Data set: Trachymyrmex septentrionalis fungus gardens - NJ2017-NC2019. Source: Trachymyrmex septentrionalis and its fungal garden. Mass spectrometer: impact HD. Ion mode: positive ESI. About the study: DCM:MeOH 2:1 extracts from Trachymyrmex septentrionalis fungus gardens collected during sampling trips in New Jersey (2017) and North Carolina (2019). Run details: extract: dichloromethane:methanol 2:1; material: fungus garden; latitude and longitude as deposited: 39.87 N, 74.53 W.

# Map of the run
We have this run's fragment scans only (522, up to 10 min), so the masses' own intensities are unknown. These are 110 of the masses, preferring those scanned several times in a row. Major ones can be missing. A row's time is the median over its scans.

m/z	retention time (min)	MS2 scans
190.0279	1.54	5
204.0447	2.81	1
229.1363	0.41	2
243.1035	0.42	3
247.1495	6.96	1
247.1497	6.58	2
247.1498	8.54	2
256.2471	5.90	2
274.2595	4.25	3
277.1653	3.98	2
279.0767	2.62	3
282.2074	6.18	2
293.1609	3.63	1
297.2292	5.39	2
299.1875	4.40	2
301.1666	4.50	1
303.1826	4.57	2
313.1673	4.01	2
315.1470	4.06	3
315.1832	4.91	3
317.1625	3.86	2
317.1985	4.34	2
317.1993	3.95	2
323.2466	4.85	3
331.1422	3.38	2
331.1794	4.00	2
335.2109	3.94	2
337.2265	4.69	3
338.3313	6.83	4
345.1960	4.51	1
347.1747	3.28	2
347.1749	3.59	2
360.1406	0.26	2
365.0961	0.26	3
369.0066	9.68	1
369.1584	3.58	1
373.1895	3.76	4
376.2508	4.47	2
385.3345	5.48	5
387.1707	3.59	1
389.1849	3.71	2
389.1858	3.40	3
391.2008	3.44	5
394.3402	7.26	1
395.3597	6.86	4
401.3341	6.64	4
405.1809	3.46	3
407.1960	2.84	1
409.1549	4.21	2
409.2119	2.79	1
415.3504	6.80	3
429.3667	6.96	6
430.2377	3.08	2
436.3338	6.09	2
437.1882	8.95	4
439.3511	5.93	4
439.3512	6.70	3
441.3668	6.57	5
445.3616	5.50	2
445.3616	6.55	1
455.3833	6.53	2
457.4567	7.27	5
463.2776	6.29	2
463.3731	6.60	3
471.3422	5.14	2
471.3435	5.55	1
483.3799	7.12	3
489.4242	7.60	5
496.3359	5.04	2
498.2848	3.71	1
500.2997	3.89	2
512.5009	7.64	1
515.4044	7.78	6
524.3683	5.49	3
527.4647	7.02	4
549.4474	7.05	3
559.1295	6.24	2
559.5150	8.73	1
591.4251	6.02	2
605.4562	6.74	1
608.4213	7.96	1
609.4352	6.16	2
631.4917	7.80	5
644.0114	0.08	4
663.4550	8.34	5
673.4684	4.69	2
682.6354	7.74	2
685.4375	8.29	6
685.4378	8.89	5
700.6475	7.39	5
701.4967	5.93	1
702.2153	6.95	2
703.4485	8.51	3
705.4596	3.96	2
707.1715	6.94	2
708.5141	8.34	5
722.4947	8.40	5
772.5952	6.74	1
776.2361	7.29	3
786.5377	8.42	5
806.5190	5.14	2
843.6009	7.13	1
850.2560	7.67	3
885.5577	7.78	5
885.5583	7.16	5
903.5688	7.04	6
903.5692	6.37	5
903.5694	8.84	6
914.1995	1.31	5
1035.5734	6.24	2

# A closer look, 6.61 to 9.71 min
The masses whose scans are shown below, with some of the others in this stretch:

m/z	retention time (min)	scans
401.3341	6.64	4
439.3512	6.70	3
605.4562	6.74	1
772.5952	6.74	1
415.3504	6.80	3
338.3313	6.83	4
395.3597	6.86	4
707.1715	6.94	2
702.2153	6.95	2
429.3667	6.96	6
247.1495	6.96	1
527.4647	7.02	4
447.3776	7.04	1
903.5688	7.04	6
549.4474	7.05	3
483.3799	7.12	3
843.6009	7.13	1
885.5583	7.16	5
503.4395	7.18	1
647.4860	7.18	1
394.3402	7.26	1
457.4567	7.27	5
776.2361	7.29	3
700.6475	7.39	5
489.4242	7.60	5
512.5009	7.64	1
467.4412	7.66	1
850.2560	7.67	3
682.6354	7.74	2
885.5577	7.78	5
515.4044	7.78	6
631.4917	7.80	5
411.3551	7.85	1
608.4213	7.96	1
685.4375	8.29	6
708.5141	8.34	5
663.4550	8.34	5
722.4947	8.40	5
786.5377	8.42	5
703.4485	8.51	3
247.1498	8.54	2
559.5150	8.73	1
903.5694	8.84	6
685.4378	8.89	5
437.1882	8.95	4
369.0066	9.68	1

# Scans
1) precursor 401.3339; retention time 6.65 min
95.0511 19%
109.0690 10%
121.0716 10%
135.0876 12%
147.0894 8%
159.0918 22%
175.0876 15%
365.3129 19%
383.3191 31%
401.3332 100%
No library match. No confident formula. Mass differences fit 2 H2O to 365.3129. Low-mass fragments fit 159.0918 C10H11N2+. Commonly read as 159.0918 (tryptophan immonium), though other structures fit.

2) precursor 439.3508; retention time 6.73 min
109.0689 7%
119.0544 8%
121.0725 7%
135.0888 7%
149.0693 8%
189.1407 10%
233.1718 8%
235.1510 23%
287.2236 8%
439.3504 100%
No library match. No confident formula.

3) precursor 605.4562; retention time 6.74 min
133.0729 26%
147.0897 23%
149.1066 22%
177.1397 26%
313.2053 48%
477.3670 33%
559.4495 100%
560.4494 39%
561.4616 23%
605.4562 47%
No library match. No confident formula. Mass differences fit CH2O2 to 559.4495.

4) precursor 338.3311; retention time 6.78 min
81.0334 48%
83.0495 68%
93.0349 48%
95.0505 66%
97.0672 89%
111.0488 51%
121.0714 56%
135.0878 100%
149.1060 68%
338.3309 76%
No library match. No confident formula. Low-mass fragments fit 83.0495 C5H7O+, 81.0334 C5H5O+.

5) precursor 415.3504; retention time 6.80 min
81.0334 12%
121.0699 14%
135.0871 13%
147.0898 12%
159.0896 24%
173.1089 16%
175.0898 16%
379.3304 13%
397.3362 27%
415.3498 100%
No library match. No confident formula. Low-mass fragments fit 81.0334 C5H5O+.

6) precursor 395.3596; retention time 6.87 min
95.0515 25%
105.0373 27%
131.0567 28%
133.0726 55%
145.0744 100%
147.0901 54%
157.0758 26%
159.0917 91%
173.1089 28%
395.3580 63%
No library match. No confident formula. Low-mass fragments fit 159.0917 C10H11N2+, 157.0758 C10H9N2+. Commonly read as 159.0917 (tryptophan immonium), though other structures fit.

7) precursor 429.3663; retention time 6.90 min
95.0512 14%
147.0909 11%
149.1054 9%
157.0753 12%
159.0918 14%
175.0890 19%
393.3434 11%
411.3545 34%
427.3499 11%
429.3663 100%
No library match. No confident formula. Mass differences fit H2O to 411.3545, 2 H2O to 393.3434. Low-mass fragments fit 159.0918 C10H11N2+. Commonly read as 159.0918 (tryptophan immonium), though other structures fit.

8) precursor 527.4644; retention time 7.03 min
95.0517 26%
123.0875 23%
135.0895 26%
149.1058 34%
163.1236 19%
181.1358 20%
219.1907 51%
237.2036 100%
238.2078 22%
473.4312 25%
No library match. No confident formula. Mass differences fit 3 H2O to 473.4312.

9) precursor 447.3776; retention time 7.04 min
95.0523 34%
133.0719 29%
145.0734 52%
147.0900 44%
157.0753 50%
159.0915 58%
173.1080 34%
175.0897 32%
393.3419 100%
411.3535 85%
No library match. No confident formula. Low-mass fragments fit 159.0915 C10H11N2+. Commonly read as 159.0915 (tryptophan immonium), though other structures fit.

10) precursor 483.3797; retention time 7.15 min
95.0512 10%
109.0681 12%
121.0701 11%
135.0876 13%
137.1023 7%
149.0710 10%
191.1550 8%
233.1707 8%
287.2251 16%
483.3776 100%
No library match. No confident formula.

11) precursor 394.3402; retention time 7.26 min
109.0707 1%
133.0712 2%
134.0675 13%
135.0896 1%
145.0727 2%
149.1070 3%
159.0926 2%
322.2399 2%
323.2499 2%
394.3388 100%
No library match. No confident formula. Low-mass fragments fit 149.1070 C9H13N2+.

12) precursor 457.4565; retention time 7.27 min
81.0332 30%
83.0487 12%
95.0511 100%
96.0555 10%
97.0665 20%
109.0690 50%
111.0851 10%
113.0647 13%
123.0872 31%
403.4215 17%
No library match. No confident formula. Low-mass fragments fit 83.0487 C5H7O+, 81.0332 C5H5O+.

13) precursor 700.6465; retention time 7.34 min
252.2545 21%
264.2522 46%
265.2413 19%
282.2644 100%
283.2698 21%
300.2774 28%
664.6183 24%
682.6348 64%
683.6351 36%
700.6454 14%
Ion formula probably C42H86NO6+. This scan alone may not settle the call. Much of the strong signal is not assigned to this ion.

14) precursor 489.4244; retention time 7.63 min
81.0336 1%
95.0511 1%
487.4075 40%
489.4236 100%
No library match. Tentative formulas, best first: C31H57N2S+, score 0.25.

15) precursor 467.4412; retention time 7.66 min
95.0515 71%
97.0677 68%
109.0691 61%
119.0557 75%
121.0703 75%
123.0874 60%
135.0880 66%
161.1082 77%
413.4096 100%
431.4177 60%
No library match. No confident formula. Mass differences fit 3 H2O to 413.4096.

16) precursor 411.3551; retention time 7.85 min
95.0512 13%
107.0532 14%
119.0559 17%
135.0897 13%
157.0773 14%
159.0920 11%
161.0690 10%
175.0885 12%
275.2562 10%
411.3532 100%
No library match. No confident formula. Low-mass fragments fit 159.0920 C10H11N2+. Commonly read as 159.0920 (tryptophan immonium), though other structures fit.

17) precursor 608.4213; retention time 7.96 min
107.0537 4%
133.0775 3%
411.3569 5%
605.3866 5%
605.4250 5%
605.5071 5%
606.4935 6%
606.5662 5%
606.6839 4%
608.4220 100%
Ion formula probably C36H60NNaO3P+. Another ion of the same compound would help confirm this.

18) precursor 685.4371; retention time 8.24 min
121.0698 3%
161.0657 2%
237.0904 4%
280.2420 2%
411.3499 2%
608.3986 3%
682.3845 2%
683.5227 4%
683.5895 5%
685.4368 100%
The ion is C42H63NaO4P+. Another ion of the same compound would help confirm this.

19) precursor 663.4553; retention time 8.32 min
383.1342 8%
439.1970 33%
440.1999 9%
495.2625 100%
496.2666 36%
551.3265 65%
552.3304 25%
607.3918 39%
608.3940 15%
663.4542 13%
The ion is C42H64O4P+. This scan alone may not settle the call.

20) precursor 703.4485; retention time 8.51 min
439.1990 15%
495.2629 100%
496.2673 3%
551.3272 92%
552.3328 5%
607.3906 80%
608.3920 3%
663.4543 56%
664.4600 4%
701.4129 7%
Ion formula probably C42H65NaO5P+.
Assigned peaks: m/z 495.2629 C28H41NaO4P+ | m/z 663.4543 C42H64O4P+ (loss of HNaO)

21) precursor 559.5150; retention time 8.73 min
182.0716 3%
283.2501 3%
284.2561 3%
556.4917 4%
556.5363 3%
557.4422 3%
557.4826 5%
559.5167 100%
Reads as inorganic or metal-containing ion. This scan alone may not settle the call.

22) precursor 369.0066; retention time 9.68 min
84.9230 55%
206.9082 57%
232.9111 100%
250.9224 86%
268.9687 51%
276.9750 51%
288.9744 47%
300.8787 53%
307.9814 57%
Reads as inorganic or metal-containing ion.

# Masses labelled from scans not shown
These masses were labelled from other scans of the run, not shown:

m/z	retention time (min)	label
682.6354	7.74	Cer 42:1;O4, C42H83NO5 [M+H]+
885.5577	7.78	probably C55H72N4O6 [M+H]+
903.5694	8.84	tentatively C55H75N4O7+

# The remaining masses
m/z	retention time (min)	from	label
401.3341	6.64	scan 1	unassigned
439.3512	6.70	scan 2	unassigned
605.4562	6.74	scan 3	unassigned
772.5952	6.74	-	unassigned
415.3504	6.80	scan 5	unassigned
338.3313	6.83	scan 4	unassigned
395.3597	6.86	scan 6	unassigned
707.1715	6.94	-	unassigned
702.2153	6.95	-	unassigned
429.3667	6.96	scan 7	unassigned
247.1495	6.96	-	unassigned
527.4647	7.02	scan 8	unassigned
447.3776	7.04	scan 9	unassigned
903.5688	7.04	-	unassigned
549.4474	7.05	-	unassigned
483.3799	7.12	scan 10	unassigned
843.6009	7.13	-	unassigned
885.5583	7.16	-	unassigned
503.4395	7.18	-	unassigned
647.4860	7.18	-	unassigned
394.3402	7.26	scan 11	unassigned
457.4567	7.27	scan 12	unassigned
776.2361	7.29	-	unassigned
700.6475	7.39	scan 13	tentatively C42H86NO6+ (the spectrum may be mixed)
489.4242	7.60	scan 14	unassigned
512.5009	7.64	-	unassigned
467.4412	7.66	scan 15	unassigned
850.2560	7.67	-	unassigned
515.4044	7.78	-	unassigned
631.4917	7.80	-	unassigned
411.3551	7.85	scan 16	unassigned
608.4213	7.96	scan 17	tentatively C36H60NNaO3P+
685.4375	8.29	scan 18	probably C42H63NaO4P+
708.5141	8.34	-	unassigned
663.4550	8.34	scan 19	probably C42H64O4P+
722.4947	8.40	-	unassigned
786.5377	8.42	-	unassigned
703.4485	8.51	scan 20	tentatively C42H65NaO5P+
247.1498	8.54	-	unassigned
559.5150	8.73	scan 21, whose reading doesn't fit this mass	unassigned
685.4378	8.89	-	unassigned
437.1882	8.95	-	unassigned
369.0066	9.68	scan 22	probably an inorganic or metal-containing ion